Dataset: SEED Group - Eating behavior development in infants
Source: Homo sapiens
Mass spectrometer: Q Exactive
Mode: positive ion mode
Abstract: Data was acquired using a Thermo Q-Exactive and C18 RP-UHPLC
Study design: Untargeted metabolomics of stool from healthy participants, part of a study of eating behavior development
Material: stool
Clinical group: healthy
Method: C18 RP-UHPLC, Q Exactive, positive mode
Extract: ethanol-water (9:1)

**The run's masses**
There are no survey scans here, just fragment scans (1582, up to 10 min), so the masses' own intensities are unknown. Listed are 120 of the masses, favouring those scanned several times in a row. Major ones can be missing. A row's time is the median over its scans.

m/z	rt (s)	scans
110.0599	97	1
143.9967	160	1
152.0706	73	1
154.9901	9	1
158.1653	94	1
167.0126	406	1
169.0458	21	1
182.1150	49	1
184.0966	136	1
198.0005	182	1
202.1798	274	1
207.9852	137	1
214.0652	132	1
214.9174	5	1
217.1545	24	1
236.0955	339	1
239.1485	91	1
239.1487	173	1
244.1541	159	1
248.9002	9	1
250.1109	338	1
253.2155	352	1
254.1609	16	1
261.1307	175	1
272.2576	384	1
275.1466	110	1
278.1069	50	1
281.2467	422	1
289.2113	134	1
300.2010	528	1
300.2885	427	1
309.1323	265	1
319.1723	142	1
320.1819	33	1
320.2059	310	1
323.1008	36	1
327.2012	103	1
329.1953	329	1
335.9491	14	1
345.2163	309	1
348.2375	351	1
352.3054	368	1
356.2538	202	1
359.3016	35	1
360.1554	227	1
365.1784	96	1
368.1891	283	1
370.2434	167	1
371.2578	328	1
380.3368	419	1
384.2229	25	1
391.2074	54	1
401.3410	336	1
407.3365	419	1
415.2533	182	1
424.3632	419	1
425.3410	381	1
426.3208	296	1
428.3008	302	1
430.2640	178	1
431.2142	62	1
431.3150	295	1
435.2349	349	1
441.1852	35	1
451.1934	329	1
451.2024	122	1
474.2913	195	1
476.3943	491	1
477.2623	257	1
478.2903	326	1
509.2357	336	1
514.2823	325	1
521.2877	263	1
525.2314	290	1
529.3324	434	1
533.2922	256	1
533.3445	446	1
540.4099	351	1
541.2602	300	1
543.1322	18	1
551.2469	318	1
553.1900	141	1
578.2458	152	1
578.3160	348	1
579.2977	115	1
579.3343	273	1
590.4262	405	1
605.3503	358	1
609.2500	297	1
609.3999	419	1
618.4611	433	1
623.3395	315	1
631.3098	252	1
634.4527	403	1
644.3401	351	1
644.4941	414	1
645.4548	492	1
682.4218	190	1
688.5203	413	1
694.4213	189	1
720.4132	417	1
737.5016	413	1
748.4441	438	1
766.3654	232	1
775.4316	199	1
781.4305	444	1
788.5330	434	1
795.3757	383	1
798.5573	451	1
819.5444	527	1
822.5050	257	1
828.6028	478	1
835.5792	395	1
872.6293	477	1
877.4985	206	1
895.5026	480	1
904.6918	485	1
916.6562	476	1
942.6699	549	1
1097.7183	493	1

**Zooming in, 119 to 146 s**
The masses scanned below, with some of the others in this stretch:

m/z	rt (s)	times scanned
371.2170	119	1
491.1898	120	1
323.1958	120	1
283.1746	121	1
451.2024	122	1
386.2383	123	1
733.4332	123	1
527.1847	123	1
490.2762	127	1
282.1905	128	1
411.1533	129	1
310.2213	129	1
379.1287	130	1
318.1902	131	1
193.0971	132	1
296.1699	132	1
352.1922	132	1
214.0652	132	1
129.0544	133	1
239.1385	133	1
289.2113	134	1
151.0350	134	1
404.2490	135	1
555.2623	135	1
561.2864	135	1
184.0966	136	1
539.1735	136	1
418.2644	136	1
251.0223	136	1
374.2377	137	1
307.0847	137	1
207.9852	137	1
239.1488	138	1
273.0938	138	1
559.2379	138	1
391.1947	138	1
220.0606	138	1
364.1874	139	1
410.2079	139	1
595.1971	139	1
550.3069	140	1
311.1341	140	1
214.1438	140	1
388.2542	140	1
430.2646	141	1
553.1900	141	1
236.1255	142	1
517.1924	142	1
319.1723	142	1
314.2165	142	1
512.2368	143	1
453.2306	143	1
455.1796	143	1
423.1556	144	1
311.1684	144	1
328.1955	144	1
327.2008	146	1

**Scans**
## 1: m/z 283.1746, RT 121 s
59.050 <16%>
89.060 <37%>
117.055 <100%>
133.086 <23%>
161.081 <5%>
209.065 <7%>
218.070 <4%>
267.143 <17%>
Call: Likely Hexaethylene glycol, OCCOCCOCCOCCOCCOCCO (C12H26O7, [M+H]+). A better scan would help confirm this. (p = 0.73).
Peaks: 59.050 = C3H7O+; 89.060 = C4H9O2+ (piece *CCOCCO); 117.055 = C5H9O3+; 267.143 = C11H23O7+ (CH4 lost)
Structure candidates for C12H26O7 [M+H]+, most likely first: Hexaethylene glycol, OCCOCCOCCOCCOCCOCCO, p=0.73; something else, p=0.27

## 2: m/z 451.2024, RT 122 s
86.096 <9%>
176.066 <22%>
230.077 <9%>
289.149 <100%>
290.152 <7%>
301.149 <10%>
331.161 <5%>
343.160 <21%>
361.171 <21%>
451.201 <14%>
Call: Mass differences fit C6H10O5 to 289.149. Ranked ion formulas (unconfirmed): C17H31N4O10+ 0.55. The first would be C17H30N4O10 as [M+H]+. Assuming C17H31N4O10+: peaks explained: 361.171 C14H25N4O7+, 289.149 C11H21N4O5+, 230.077 C8H12N3O5+, 176.066 C5H10N3O4+, 86.096 C5H12N+.

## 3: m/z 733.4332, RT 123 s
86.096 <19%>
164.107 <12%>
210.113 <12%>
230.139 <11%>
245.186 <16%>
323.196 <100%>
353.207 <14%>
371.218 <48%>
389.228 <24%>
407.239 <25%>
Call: By mass alone: 164.107 C10H14NO+, 86.096 C5H12N+. Often a marker: 86.096 (leucine or isoleucine immonium); isomers are possible.

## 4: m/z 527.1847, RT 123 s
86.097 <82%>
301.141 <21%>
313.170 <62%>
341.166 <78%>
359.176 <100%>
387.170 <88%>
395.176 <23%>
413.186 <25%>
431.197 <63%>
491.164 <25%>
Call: Mass differences fit 2 H2O to 491.164. By mass alone: 86.097 C5H12N+. Often a marker: 86.097 (leucine or isoleucine immonium); isomers are possible. Ranked ion formulas (unconfirmed): C27H31N2O7S+ 0.28.

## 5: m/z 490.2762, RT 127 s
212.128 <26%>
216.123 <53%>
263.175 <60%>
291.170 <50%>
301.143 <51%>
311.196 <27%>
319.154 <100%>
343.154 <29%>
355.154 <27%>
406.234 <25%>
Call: Likely formula C22H39N3O9 ([M+H]+, ion C22H40N3O9+). A better scan would help confirm this. (p = 0.79).
Peaks: 212.128 = C11H18NO3+; 216.123 = C10H18NO4+; 263.175 = C15H23N2O2+; 311.196 = C16H27N2O4+ (C6H13NO5 lost); 343.154 = C20H23O5+; 406.234 = C21H32N3O5+

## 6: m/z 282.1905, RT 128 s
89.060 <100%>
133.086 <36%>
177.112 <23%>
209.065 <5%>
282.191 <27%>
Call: Likely 18-Crown-6, C1COCCOCCOCCOCCOCCO1 (C12H24O6, [M+NH4]+). (p = 0.79). Class: Organooxygen compounds.
Peaks: 89.060 = C4H9O2+ (C8H19NO4 lost); 177.112 = C8H17O4+ (C4H11NO2 lost); 282.191 = C12H28NO6+ (precursor)
Structure candidates for C12H24O6 [M+NH4]+, most likely first: 18-Crown-6, C1COCCOCCOCCOCCOCCO1, p=0.79; something else, p=0.21

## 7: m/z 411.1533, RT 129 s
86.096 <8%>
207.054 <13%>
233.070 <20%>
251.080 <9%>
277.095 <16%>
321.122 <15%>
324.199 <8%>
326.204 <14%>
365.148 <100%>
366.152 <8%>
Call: Mass differences fit CH2O2 to 365.148. By mass alone: 86.096 C5H12N+. Ranked ion formulas (unconfirmed): C14H27N4O8S+ 0.15.

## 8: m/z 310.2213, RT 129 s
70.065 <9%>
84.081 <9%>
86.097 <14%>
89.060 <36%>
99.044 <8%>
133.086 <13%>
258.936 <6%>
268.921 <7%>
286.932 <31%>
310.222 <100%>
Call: Best ion formula, uncertain: C14H32NO6+. A better scan would help confirm this. (p = 0.69).
Peaks: 70.065 = C4H8N+; 84.081 = C5H10N+; 86.097 = C5H12N+; 89.060 = C4H9O2+; 99.044 = C5H7O2+; 310.222 = C14H32NO6+ (precursor)

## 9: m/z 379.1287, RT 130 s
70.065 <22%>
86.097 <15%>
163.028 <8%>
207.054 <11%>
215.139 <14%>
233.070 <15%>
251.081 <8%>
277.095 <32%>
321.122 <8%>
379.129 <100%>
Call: Mass differences fit C6H10O4 to 233.070. By mass alone: 86.097 C5H12N+, 70.065 C4H8N+. Often a marker: 86.097 (leucine or isoleucine immonium), 70.065 (proline immonium); isomers are possible.

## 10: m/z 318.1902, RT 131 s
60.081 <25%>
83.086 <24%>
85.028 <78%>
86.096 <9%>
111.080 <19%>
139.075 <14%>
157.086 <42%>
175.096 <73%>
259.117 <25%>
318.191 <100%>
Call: Tentatively the lipid CAR 8:1;O2 (C15H27NO6, [M+H]+). (p = 0.67).
Peaks: 60.081 = C3H10N+; 83.086 = C6H11+; 85.028 = C4H5O2+; 86.096 = C5H12N+; 111.080 = C7H11O+; 139.075 = C8H11O2+ (C7H17NO4 lost); 157.086 = C8H13O3+ (C7H15NO3 lost); 175.096 = C8H15O4+ (C7H13NO2 lost); 259.117 = C12H19O6+ (C3H9N lost); 318.191 = C15H28NO6+ (precursor)

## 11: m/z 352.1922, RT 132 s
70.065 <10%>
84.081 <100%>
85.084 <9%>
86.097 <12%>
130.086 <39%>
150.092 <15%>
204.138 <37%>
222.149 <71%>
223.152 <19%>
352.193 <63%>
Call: By mass alone: 150.092 C9H12NO+, 86.097 C5H12N+, 84.081 C5H10N+, 70.065 C4H8N+. Often a marker: 84.081 (lysine or pipecolate immonium); isomers are possible. Ranked ion formulas (unconfirmed): C19H30NO3S+ 0.40; C22H26NO3+ 0.12.

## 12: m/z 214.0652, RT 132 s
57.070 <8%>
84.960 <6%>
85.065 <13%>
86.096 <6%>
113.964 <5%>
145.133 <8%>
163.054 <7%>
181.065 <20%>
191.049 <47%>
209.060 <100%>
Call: Likely calcium adduct ion: CaC10H12N3+. (p = 0.71)

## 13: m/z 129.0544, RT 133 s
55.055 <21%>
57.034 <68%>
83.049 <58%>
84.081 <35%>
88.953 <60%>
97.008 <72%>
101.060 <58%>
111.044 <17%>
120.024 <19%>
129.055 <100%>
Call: Mass differences fit H2O to 111.044, CO to 101.060, CH2O2 to 83.049, C2H2O3 to 55.055. By mass alone: 83.049 C5H7O+, 57.034 C3H5O+, 55.055 C4H7+.

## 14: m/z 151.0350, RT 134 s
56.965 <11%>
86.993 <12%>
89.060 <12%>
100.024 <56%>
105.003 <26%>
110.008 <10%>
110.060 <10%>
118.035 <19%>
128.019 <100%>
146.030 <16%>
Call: Likely magnesium adduct ion: MgC5H7N2O2+. A better scan would help confirm this. (p = 0.77)

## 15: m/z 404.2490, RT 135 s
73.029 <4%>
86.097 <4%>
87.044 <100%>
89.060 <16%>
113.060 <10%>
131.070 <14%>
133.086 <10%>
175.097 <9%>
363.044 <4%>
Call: Best ion formula, uncertain: C16H38NO10+. This ion alone may not settle the call. (p = 0.87).
Peaks: 73.029 = C3H5O2+; 86.097 = C5H12N+; 87.044 = C4H7O2+; 89.060 = C4H9O2+; 113.060 = C6H9O2+; 131.070 = C6H11O3+; 175.097 = C8H15O4+

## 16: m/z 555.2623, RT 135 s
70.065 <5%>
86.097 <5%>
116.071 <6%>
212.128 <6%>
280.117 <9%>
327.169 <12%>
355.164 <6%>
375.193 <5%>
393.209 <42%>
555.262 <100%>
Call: Mass differences fit C6H10O5 to 393.209. By mass alone: 116.071 C5H10NO2+, 86.097 C5H12N+, 70.065 C4H8N+.

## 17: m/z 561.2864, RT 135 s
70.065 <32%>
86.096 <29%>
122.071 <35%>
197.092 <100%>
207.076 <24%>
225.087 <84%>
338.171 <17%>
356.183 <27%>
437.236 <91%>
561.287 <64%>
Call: Best ion formula, uncertain: C35H37N4O3+. (p = 0.58).
Peaks: 70.065 = C4H8N+; 86.096 = C5H12N+; 122.071 = C6H8N3+; 197.092 = C9H13N2O3+; 207.076 = C10H11N2O3+; 356.183 = C19H24N4O3+•; 437.236 = C30H31NO2+•; 561.287 = C35H37N4O3+ (precursor)

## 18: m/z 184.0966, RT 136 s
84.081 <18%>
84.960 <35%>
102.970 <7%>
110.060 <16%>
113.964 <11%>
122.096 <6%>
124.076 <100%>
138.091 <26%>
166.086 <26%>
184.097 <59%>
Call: Likely formula C9H13NO3 ([M+H]+, ion C9H14NO3+). (p = 0.88).
Peaks: 84.081 = C5H10N+ (C4H4O3 lost); 110.060 = C6H8NO+ (C3H6O2 lost); 122.096 = C8H12N+ (CH2O3 lost); 124.076 = C7H10NO+ (C2H4O2 lost); 138.091 = C8H12NO+ (CH2O2 lost); 166.086 = C9H12NO2+ (H2O lost); 184.097 = C9H14NO3+ (precursor)
Structure candidates for C9H13NO3 [M+H]+, most likely first: CC1(C)OC(=O)C2C(=O)NCCC21, p=0.07; O=C(O)CC12CCCN1C(=O)CC2 (in silico), p=0.04; something else, p=0.89

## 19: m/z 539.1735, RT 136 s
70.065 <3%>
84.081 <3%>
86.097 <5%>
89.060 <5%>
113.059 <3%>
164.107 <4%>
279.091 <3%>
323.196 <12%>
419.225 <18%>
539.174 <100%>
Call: By mass alone: 89.060 C4H9O2+, 86.097 C5H12N+, 84.081 C5H10N+, 70.065 C4H8N+. Often a marker: 89.060 (polyethylene glycol unit), 86.097 (leucine or isoleucine immonium), 84.081 (lysine or pipecolate immonium); isomers are possible.

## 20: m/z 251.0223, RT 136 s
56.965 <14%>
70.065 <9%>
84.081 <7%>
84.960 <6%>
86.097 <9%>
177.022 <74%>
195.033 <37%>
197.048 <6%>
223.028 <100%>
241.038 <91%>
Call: Likely calcium adduct ion: CaC10H11O5+. (p = 0.69)

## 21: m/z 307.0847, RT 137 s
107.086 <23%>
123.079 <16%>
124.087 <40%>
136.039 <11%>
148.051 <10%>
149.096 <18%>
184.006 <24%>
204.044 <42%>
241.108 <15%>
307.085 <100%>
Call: Tentatively Cc1cc(C)nc(NS(=O)(=O)c2ccc(NC=O)cc2)n1 (C13H14N4O3S, [M+H]+). (p = 0.69). Class: Benzene and substituted derivatives.
Peaks: 107.086 = C8H11+ (C5H4N4O3S lost); 123.079 = C6H9N3+•; 124.087 = C6H10N3+ (C7H5NO3S lost); 136.039 = C7H6NO2+ (C6H9N3OS lost); 148.051 = C7H6N3O+ (C6H9NO2S lost); 149.096 = C10H13O+ (C3H2N4O2S lost); 184.006 = C7H6NO3S+ (C6H9N3 lost); 204.044 = C6H10N3O3S+ (C7H5N lost); 241.108 = C13H13N4O+ (H2O2S lost); 307.085 = C13H15N4O3S+ (precursor)
Structure candidates for C13H14N4O3S [M+H]+, most likely first: Cc1cc(C)nc(NS(=O)(=O)c2ccc(NC=O)cc2)n1, p=0.69; something else, p=0.31

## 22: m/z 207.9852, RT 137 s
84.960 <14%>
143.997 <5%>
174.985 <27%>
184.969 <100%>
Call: Likely inorganic or metal-containing ion. (p = 0.80)

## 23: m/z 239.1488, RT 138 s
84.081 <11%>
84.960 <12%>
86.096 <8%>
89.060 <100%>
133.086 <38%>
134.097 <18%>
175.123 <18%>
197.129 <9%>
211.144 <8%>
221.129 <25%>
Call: By mass alone: 134.097 C9H12N+, 89.060 C4H9O2+, 86.096 C5H12N+, 84.081 C5H10N+. Often a marker: 89.060 (polyethylene glycol unit); isomers are possible.

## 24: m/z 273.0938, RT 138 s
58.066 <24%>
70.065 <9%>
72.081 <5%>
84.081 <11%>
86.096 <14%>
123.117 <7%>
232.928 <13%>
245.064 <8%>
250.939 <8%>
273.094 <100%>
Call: Mass differences fit C2H4 to 245.064. By mass alone: 72.081 C4H10N+, 70.065 C4H8N+, 58.066 C3H8N+. Often a marker: 70.065 (proline immonium); isomers are possible.

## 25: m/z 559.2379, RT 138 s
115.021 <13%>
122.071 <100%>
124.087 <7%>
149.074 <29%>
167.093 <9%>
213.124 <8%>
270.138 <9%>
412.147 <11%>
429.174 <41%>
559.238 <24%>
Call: Likely formula C23H38N6O6S2 ([M+H]+, ion C23H39N6O6S2+). (p = 0.81).
Peaks: 115.021 = C5H7OS+; 122.071 = C6H8N3+; 124.087 = C6H10N3+; 149.074 = C5H13N2OS+; 167.093 = C7H11N4O+; 213.124 = C10H17N2O3+; 412.147 = C17H26N5O3S2+ (C6H13NO3 lost); 429.174 = C17H29N6O3S2+ (C6H10O3 lost); 559.238 = C23H39N6O6S2+ (precursor)
Structure candidates for C23H38N6O6S2 [M+H]+, most likely first: CC(=C(CCO)SSCCNC(=O)CCNC(=O)C(O)C(C)(C)CO)N(C=O)Cc1cnc(C)nc1N (in silico), p=0.10; something else, p=0.90

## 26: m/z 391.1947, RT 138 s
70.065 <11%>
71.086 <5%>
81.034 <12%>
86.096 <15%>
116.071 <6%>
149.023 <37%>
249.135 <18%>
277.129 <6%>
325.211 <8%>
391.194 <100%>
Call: By mass alone: 116.071 C5H10NO2+, 86.096 C5H12N+, 81.034 C5H5O+, 71.086 C5H11+, 70.065 C4H8N+. Often a marker: 86.096 (leucine or isoleucine immonium), 70.065 (proline immonium); isomers are possible.

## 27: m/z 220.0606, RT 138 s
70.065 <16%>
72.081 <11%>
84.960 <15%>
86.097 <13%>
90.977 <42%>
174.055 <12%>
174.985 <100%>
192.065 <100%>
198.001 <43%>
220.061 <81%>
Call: Best ion formula, uncertain: C11H10NO4+.

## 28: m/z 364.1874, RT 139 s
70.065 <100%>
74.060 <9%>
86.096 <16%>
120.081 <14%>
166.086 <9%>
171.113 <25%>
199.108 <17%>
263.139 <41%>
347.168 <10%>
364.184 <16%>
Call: Likely Thr-Pro-Phe, CC(O)C(N)C(=O)N1CCCC1C(=O)NC(Cc1ccccc1)C(=O)O or a close isomer (C18H25N3O5, [M+H]+). (p = 0.71). Class: Polypeptides.
Peaks: 70.065 = C4H8N+; 74.060 = C3H8NO+; 86.096 = C5H12N+; 120.081 = C8H10N+; 166.086 = C9H12NO2+ (C9H14N2O3 lost); 171.113 = C8H15N2O2+ (C10H11NO3 lost); 199.108 = C9H15N2O3+ (C9H11NO2 lost); 263.139 = C14H19N2O3+ (C4H7NO2 lost); 364.184 = C18H26N3O5+ (precursor)

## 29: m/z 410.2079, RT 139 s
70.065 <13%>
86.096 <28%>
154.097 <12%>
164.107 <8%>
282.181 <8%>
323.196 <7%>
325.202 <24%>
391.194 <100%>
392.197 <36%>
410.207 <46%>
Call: By mass alone: 86.096 C5H12N+, 70.065 C4H8N+. Often a marker: 86.096 (leucine or isoleucine immonium); isomers are possible.

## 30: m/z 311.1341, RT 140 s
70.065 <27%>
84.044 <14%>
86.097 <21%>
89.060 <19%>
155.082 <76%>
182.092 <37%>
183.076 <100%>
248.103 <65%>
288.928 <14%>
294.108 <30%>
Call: Formula C13H18N4O5 ([M+H]+), rings plus double bonds: 7. No structure assigned.
Peaks: 70.065 = C4H8N+; 84.044 = C4H6NO+; 86.097 = C5H12N+; 89.060 = C4H9O2+; 155.082 = C7H11N2O2+ (C6H8N2O3 lost); 182.092 = C8H12N3O2+ (C5H7NO3 lost); 183.076 = C8H11N2O3+ (C5H8N2O2 lost); 248.103 = C12H14N3O3+ (CH5NO2 lost); 294.108 = C13H16N3O5+ (NH3 lost)

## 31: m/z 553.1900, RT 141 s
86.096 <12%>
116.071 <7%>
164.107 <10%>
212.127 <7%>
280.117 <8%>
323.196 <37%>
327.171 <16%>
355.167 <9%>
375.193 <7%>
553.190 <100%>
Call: By mass alone: 116.071 C5H10NO2+, 86.096 C5H12N+. Often a marker: 86.096 (leucine or isoleucine immonium); isomers are possible. Ranked ion formulas (unconfirmed): C20H34N4O12P+ 0.10.

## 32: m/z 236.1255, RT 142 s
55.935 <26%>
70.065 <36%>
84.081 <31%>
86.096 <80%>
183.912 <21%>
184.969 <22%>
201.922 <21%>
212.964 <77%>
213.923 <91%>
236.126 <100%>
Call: Best ion formula, uncertain: C11H19NNaO3+. This ion alone may not settle the call. Much of the strong signal is not assigned to this ion.

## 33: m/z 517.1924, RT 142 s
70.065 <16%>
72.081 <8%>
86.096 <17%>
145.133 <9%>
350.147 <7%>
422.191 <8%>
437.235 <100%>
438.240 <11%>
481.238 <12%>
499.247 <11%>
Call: Mass differences fit SO3 to 437.235. By mass alone: 86.096 C5H12N+, 72.081 C4H10N+, 70.065 C4H8N+. Often a marker: 86.096 (leucine or isoleucine immonium), 70.065 (proline immonium); isomers are possible.

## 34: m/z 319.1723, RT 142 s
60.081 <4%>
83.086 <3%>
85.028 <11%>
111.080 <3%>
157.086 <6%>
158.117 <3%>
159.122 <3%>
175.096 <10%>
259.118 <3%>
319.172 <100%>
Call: By mass alone: 85.028 C4H5O2+, 83.086 C6H11+, 60.081 C3H10N+. Often a marker: 85.028 (the acylcarnitine marker); isomers are possible.

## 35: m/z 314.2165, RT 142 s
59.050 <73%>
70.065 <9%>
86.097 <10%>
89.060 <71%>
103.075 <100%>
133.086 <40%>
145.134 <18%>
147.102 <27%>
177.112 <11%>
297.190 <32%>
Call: Likely hexaethylene glycol monomethyl ether, COCCOCCOCCOCCOCCOCCO (C13H28O7, [M+NH4]+). (p = 0.78).
Peaks: 59.050 = C3H7O+; 89.060 = C4H9O2+; 103.075 = C5H11O2+ (piece *CCOCCOC); 147.102 = C7H15O3+ (piece *CCOCCOCCOC); 297.190 = C13H29O7+ (NH3 lost)
Structure candidates for C13H28O7 [M+NH4]+, most likely first: hexaethylene glycol monomethyl ether, COCCOCCOCCOCCOCCOCCO, p=0.78; something else, p=0.22

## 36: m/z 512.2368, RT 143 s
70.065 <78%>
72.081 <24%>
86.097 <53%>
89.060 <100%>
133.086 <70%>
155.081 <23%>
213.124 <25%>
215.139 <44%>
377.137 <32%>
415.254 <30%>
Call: Best ion formula, uncertain: C18H42NO13S+. (p = 0.88). Class: Organic sulfuric acids and derivatives. A better scan would help confirm this.
Peaks: 89.060 = C4H9O2+; 415.254 = C18H39O10+ (H3NO3S lost)

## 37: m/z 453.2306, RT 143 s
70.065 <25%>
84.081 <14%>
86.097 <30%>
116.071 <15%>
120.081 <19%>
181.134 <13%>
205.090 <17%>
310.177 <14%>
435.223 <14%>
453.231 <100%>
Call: By mass alone: 120.081 C8H10N+, 116.071 C5H10NO2+, 86.097 C5H12N+, 84.081 C5H10N+, 70.065 C4H8N+. Often a marker: 120.081 (phenylalanine immonium), 86.097 (leucine or isoleucine immonium), 84.081 (lysine or pipecolate immonium); isomers are possible. Ranked ion formulas (unconfirmed): C25H33N4O2S+ 0.23.

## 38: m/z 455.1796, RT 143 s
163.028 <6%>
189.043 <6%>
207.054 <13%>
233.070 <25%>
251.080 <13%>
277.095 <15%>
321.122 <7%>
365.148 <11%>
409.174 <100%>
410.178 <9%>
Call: Likely metal adduct ion. (p = 0.56)

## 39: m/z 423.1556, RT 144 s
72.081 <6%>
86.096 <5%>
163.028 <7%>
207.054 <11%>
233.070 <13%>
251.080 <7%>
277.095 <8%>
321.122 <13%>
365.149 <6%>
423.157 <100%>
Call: Likely metal adduct ion. (p = 0.51)

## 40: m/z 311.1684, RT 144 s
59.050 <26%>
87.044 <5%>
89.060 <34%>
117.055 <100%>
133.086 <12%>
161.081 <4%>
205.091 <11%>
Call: Tentatively COC(=O)COCCOCCOCCOCCOCCO (C13H26O8, [M+H]+). (p = 0.63). Class: Carboxylic acids and derivatives.
Peaks: 59.050 = C3H7O+; 87.044 = C4H7O2+; 89.060 = C4H9O2+; 117.055 = C5H9O3+ (C8H18O5 lost); 161.081 = C7H13O4+ (C6H14O4 lost)
Structure candidates for C13H26O8 [M+H]+, most likely first: COC(=O)COCCOCCOCCOCCOCCO, p=0.63; something else, p=0.37

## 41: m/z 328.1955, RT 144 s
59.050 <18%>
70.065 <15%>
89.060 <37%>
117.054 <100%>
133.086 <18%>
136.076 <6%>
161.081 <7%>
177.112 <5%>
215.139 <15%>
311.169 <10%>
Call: Comes out with scan 40, and together they fit one molecule, C13H26O8, as [M+H]+ there and [M+NH4]+ here. Without that clue: Tentatively O=COCCOCCOCCOCCOCCOCCO (C13H26O8, [M+NH4]+). (p = 0.68). Class: Carboxylic acids and derivatives. A better scan would help confirm this.
Peaks: 59.050 = C3H7O+; 89.060 = C4H9O2+; 117.054 = C5H9O3+; 161.081 = C7H13O4+; 177.112 = C8H17O4+ (C5H13NO4 lost); 311.169 = C13H27O8+ (NH3 lost)
Structure candidates for C13H26O8 [M+NH4]+, most likely first: O=COCCOCCOCCOCCOCCOCCO, p=0.68; something else, p=0.32

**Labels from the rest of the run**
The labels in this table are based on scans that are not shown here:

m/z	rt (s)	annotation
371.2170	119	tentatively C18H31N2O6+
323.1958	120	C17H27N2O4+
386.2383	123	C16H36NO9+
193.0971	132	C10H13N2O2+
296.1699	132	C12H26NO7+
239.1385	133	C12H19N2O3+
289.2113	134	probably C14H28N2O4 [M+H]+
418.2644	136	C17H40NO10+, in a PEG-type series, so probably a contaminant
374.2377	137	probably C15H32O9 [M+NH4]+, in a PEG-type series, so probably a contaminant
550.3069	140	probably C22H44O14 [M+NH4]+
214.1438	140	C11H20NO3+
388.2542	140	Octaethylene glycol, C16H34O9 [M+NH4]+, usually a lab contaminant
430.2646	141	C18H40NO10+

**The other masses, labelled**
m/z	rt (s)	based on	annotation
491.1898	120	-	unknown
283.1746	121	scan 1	likely Hexaethylene glycol, C12H26O7 [M+H]+, usually a lab contaminant
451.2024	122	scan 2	unknown
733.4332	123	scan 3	unknown
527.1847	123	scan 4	unknown
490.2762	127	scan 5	probably C22H39N3O9 [M+H]+
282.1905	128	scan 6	likely 18-Crown-6, C12H24O6 [M+NH4]+, usually a lab contaminant
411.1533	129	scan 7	unknown
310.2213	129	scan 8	tentatively C14H32NO6+
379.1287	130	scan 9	unknown
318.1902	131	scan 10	tentatively CAR 8:1;O2, C15H27NO6 [M+H]+
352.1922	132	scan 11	unknown
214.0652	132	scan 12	probably a calcium adduct ion
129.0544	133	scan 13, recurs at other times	unknown (perhaps background, or a peak's tail)
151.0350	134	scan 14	probably a magnesium adduct ion
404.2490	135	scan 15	tentatively C16H38NO10+
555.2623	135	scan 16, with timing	probably [M+Na]+ of the molecule that gives 550.3069 (C22H44O14)
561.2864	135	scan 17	tentatively C35H37N4O3+
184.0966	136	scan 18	probably C9H13NO3 [M+H]+
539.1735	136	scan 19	unknown
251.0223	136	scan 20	probably a calcium adduct ion
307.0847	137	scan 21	tentatively Cc1cc(C)nc(NS(=O)(=O)c2ccc(NC=O)cc2)n1, C13H14N4O3S [M+H]+
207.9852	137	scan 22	probably an inorganic or metal-containing ion
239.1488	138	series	likely a PEG-type polymer or detergent, in a series with steps of C2H4O
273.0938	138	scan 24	unknown
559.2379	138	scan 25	probably C23H38N6O6S2 [M+H]+
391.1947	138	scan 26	unknown
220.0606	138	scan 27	tentatively C11H10NO4+
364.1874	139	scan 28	likely Thr-Pro-Phe or an isomer, C18H25N3O5 [M+H]+
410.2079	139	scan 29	unknown
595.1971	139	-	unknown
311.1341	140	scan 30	probably C13H18N4O5 [M+H]+
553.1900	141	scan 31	unknown
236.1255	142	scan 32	tentatively C11H19NNaO3+ (the spectrum may be mixed)
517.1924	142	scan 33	unknown
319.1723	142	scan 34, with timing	probably [M+Na]+ of the molecule that gives 314.2165 (likely hexaethylene glycol monomethyl ether), usually a lab contaminant
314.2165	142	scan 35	likely hexaethylene glycol monomethyl ether, C13H28O7 [M+NH4]+, usually a lab contaminant
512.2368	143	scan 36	tentatively C18H42NO13S+
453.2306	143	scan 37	unknown
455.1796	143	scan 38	probably a metal adduct ion
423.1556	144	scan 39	probably a metal adduct ion
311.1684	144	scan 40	tentatively COC(=O)COCCOCCOCCOCCOCCO, C13H26O8 [M+H]+, usually a lab contaminant
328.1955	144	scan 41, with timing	tentatively O=COCCOCCOCCOCCOCCOCCO, C13H26O8 [M+NH4]+, usually a lab contaminant, though it may just be [M+NH4]+ of the molecule that gives 311.1684 (tentatively COC(=O)COCCOCCOCCOCCOCCO), usually a lab contaminant
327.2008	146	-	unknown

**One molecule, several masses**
- At 140 s, 2 masses probably come from one molecule, C22H44O14: 550.3069 [M+NH4]+ and 555.2623 [M+Na]+.
- At 142 s, 2 masses probably come from one molecule, likely hexaethylene glycol monomethyl ether (C13H28O7), usually a lab contaminant: 314.2165 [M+NH4]+ and 319.1723 [M+Na]+.